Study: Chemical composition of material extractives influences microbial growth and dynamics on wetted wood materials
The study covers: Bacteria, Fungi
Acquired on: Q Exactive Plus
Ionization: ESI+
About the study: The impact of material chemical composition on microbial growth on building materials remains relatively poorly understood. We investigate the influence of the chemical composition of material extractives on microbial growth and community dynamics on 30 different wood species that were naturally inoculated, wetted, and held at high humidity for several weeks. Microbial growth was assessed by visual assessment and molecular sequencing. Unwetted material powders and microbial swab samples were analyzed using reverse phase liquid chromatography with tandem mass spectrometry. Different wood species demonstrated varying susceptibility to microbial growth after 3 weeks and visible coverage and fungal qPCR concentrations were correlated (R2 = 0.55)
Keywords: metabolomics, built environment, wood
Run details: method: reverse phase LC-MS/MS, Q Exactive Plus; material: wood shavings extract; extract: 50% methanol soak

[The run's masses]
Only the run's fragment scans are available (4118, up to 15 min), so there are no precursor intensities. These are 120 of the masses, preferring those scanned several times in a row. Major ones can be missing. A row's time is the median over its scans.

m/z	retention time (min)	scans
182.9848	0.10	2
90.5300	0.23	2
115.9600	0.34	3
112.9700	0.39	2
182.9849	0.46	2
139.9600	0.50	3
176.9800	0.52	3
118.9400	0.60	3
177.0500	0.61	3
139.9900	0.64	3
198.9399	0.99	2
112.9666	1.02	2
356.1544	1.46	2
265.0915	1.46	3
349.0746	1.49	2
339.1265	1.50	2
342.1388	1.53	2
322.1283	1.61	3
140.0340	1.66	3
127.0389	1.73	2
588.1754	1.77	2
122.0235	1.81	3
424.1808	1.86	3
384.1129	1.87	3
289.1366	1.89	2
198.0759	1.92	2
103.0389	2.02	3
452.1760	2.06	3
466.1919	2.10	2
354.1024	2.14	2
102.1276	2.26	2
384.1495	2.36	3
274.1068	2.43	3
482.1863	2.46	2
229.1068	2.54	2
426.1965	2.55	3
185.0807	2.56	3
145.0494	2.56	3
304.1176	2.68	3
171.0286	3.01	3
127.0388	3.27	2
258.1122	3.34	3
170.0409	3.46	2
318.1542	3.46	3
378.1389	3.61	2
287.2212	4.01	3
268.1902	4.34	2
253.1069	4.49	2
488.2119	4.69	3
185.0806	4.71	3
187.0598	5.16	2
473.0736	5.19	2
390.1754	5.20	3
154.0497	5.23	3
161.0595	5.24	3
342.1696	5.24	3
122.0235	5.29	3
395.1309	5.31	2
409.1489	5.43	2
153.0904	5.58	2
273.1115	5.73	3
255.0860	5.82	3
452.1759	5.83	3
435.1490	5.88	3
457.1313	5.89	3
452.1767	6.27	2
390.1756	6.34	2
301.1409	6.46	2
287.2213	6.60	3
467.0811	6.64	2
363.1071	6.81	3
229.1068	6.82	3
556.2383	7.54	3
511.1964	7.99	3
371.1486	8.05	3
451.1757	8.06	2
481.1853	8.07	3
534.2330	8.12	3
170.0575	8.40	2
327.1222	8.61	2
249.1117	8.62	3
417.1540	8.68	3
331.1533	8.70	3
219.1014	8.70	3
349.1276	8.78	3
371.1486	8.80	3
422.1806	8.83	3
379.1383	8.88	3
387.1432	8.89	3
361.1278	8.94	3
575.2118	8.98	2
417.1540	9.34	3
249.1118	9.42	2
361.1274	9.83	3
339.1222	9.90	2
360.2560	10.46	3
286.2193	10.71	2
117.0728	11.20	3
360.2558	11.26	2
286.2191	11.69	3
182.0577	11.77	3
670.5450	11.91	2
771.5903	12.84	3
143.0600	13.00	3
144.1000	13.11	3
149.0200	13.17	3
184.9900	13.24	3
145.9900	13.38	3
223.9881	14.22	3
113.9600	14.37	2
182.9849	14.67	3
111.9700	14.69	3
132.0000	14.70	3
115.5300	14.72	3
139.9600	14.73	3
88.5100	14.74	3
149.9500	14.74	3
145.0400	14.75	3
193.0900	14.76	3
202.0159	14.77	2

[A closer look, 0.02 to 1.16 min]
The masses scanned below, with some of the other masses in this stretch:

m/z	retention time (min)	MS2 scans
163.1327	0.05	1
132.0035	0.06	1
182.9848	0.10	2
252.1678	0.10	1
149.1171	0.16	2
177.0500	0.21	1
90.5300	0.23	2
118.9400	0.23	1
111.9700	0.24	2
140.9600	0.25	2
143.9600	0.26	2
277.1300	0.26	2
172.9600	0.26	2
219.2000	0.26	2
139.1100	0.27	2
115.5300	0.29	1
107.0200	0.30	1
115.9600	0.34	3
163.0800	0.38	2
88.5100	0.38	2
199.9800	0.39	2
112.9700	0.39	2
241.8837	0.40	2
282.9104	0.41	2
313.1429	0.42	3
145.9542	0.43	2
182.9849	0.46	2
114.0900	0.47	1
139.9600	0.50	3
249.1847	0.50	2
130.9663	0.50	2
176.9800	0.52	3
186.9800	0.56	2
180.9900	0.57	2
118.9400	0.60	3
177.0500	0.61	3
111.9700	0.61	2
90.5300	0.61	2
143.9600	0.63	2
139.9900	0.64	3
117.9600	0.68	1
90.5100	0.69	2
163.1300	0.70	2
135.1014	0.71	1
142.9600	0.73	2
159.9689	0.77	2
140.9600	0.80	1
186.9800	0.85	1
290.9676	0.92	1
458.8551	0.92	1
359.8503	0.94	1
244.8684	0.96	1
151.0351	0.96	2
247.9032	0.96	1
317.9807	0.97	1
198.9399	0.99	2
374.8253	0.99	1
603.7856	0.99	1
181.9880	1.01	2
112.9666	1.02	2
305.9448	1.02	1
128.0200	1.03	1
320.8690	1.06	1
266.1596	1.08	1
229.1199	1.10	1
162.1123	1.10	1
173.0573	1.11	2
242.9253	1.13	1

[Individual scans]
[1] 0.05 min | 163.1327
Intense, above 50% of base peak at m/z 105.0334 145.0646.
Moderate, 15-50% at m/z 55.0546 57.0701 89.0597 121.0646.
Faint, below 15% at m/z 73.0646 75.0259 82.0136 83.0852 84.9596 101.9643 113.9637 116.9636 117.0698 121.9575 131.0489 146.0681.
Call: Ion C8H19O3+, likely [M+H]+ of C8H18O3; structure open. Much of the strong signal is not assigned to this ion.

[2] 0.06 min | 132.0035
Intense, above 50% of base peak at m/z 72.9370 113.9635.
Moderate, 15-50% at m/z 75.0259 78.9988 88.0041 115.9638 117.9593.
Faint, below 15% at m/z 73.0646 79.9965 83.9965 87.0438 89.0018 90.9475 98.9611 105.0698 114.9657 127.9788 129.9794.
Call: Unassigned.

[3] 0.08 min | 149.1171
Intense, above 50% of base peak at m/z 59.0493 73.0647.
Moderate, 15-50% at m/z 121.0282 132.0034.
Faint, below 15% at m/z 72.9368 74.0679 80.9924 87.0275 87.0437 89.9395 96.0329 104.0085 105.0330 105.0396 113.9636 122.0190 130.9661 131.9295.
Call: Ion C7H17O3+, likely [M+H]+ of C7H16O3; structure open. Class: Organooxygen compounds.
Peaks:
59.0493 = C3H7O+ loss of C4H10O2
73.0647 = C4H9O+ loss of C3H8O2

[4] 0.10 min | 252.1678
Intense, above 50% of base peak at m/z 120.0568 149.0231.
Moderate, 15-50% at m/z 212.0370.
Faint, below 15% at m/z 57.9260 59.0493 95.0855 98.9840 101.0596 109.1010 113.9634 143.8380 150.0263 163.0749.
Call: By mass alone: 109.1010 C8H13+, 101.0596 C5H9O2+, 95.0855 C7H11+, 59.0493 C3H7O+.

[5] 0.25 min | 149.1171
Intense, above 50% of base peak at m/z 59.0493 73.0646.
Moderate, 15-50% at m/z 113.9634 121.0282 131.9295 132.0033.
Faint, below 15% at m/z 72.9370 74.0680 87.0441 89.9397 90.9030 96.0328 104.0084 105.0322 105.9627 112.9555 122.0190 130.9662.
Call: Ion C7H17O3+, likely [M+H]+ of C7H16O3; structure open. Class: Organooxygen compounds.
Peaks:
59.0493 = C3H7O+ loss of C4H10O2
73.0646 = C4H9O+ loss of C3H8O2

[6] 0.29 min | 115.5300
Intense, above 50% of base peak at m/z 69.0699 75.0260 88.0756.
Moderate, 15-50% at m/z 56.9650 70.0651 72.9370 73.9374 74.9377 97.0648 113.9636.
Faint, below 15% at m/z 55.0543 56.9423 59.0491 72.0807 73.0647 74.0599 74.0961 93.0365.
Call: Not annotated.

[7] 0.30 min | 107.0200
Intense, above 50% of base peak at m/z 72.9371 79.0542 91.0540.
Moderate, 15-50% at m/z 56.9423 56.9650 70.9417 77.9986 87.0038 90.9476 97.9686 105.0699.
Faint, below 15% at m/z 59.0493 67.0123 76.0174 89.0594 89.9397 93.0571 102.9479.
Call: Not annotated.

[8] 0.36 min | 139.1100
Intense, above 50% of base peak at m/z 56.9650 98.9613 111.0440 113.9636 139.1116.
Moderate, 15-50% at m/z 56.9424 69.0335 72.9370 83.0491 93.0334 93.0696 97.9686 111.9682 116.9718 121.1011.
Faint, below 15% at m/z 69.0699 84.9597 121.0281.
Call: Composition C9H15O+; not identified further. Much of the strong signal is not assigned to this ion.

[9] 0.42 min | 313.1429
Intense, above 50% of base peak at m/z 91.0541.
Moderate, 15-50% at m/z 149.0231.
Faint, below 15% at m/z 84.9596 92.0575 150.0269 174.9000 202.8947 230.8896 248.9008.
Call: Benzyl butyl phthalate, CCCCOC(=O)c1ccccc1C(=O)OCc1ccccc1 or a close isomer (C19H20O4, [M+H]+). Class: Benzene and substituted derivatives.
Peaks:
91.0541 = C7H7+
149.0231 = C8H5O3+ loss of C11H16O
Chance of each structure for C19H20O4 [M+H]+:
0.47 Benzyl butyl phthalate, CCCCOC(=O)c1ccccc1C(=O)OCc1ccccc1
0.53 not listed

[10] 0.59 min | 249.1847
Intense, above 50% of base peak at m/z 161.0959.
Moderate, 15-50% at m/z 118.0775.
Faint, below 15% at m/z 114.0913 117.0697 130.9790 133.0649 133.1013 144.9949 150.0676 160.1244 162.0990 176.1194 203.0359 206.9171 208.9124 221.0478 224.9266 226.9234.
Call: Composition C16H25O2+; not identified further. May be an in-source fragment.
Peaks:
118.0775 = C9H10+•
133.1013 = C10H13+ loss of C6H12O2
160.1244 = C12H16+•
161.0959 = C11H13O+ loss of C5H12O

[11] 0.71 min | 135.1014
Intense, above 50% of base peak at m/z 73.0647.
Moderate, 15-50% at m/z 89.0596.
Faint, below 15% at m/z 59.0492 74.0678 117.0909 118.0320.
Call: Composition C6H15O3+; not identified further. Class: Organooxygen compounds.
Peaks:
73.0647 = C4H9O+ loss of C2H6O2
89.0596 = C4H9O2+ loss of C2H6O

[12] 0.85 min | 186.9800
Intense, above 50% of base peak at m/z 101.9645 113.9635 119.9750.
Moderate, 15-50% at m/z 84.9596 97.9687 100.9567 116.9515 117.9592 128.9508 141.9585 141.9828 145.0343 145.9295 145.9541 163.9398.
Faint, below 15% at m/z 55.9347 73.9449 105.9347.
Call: Likely inorganic or metal-containing ion.

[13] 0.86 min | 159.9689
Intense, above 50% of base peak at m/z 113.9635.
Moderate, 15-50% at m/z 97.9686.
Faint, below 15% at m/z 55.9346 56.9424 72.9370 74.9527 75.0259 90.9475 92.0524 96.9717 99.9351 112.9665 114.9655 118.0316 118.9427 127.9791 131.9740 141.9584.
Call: Likely inorganic or metal-containing ion.

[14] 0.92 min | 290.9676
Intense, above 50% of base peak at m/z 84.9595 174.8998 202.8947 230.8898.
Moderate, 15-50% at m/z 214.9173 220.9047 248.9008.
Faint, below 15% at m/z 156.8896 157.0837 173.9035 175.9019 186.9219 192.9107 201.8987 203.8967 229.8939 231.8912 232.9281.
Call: Likely inorganic or metal-containing ion.

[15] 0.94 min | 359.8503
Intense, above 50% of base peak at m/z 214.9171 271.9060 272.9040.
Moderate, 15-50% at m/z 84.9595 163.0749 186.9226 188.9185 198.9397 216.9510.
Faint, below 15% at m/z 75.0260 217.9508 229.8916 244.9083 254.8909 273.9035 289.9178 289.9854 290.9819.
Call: Likely inorganic or metal-containing ion.

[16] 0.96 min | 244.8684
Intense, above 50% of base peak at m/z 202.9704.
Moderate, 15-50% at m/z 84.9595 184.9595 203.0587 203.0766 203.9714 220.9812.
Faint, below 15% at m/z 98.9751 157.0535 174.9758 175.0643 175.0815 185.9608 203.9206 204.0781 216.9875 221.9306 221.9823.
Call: Likely inorganic or metal-containing ion.

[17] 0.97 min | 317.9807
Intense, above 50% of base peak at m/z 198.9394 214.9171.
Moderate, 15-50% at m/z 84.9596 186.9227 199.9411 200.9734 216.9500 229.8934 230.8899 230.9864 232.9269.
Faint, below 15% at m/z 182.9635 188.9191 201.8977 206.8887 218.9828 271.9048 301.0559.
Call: Likely inorganic or metal-containing ion.

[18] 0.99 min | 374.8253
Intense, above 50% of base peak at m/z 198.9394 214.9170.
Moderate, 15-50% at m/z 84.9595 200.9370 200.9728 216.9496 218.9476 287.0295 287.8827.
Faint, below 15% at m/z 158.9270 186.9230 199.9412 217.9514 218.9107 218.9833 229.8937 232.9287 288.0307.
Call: Likely inorganic or metal-containing ion.

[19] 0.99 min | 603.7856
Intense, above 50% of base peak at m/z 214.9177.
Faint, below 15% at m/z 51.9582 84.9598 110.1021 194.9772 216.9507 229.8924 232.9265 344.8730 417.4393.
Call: Likely inorganic or metal-containing ion.

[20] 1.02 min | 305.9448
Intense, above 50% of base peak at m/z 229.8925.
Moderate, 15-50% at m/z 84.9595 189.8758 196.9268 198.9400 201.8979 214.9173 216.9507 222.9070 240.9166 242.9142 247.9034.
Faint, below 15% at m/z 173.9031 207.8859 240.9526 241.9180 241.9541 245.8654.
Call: Likely inorganic or metal-containing ion.

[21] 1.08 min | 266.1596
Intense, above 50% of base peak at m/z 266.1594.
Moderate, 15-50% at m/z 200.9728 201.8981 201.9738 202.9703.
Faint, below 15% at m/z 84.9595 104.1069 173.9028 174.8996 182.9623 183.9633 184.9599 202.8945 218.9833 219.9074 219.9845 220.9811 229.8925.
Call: Precursor loses C6H10O5 to 104.1069. By mass alone: 104.1069 C5H14NO+. Commonly read as 104.1069 (choline), though other structures fit.

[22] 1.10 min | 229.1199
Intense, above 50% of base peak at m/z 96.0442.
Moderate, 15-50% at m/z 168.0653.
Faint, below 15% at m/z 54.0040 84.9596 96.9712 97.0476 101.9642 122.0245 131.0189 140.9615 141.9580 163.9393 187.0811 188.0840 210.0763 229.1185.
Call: By mass alone: 168.0653 C8H10NO3+, 96.0442 C5H6NO+.

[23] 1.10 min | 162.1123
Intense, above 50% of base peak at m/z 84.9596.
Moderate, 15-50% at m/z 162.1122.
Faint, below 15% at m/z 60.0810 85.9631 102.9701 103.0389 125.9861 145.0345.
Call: Composition C7H16NO3+; not identified further. Much of the strong signal is not assigned to this ion.

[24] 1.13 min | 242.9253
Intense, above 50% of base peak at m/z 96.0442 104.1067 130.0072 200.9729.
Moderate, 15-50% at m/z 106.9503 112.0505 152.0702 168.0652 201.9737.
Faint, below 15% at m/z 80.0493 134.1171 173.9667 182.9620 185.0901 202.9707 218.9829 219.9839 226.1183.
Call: Likely inorganic or metal-containing ion. A better scan would help confirm this.

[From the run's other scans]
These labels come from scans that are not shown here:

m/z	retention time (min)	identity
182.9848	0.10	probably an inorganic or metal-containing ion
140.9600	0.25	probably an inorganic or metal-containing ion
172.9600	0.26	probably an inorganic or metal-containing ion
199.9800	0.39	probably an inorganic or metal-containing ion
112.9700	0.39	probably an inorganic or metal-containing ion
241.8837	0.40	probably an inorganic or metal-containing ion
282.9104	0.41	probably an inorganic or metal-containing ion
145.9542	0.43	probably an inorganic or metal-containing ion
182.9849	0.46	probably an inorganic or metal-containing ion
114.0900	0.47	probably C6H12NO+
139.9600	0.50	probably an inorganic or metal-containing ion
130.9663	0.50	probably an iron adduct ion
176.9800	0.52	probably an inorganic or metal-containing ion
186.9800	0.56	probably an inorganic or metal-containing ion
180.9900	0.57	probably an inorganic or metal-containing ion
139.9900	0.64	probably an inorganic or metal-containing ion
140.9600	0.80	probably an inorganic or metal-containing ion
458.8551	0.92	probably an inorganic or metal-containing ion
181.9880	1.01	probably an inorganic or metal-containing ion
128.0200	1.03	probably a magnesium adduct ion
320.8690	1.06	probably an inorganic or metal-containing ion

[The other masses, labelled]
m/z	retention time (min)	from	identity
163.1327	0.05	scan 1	probably C8H18O3 [M+H]+ (the spectrum may be mixed)
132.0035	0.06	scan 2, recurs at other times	unknown (perhaps background, or a peak's tail)
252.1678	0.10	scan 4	unknown
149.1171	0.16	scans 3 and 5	probably C7H16O3 [M+H]+
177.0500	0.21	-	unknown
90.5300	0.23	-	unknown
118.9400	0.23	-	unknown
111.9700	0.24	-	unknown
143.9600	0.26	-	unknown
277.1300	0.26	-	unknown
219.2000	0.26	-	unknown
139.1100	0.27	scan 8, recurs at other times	probably C9H15O+ (the spectrum may be mixed) (perhaps background, or a peak's tail)
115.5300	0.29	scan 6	unknown
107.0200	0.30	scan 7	unknown
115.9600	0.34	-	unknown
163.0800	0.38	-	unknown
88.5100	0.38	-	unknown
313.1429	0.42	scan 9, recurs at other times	Benzyl butyl phthalate or an isomer, C19H20O4 [M+H]+, usually a lab contaminant (perhaps background, or a peak's tail)
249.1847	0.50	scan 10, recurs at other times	C16H25O2+ (perhaps background, or a peak's tail)
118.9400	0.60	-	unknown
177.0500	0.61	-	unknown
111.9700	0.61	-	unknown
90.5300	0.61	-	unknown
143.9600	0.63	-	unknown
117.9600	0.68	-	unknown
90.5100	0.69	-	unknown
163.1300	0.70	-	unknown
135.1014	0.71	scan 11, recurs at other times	C6H15O3+ (perhaps background, or a peak's tail)
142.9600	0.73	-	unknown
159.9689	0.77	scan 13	probably an inorganic or metal-containing ion
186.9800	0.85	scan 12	probably an inorganic or metal-containing ion
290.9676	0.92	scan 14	probably an inorganic or metal-containing ion
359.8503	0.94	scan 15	probably an inorganic or metal-containing ion
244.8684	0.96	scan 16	probably an inorganic or metal-containing ion
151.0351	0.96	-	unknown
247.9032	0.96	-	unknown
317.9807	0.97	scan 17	probably an inorganic or metal-containing ion
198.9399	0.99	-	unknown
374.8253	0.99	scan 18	probably an inorganic or metal-containing ion
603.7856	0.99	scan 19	probably an inorganic or metal-containing ion
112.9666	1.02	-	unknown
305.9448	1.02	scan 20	probably an inorganic or metal-containing ion
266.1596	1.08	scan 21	unknown
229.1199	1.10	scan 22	unknown
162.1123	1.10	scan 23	probably C7H16NO3+ (the spectrum may be mixed)
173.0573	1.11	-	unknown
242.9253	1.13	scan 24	probably an inorganic or metal-containing ion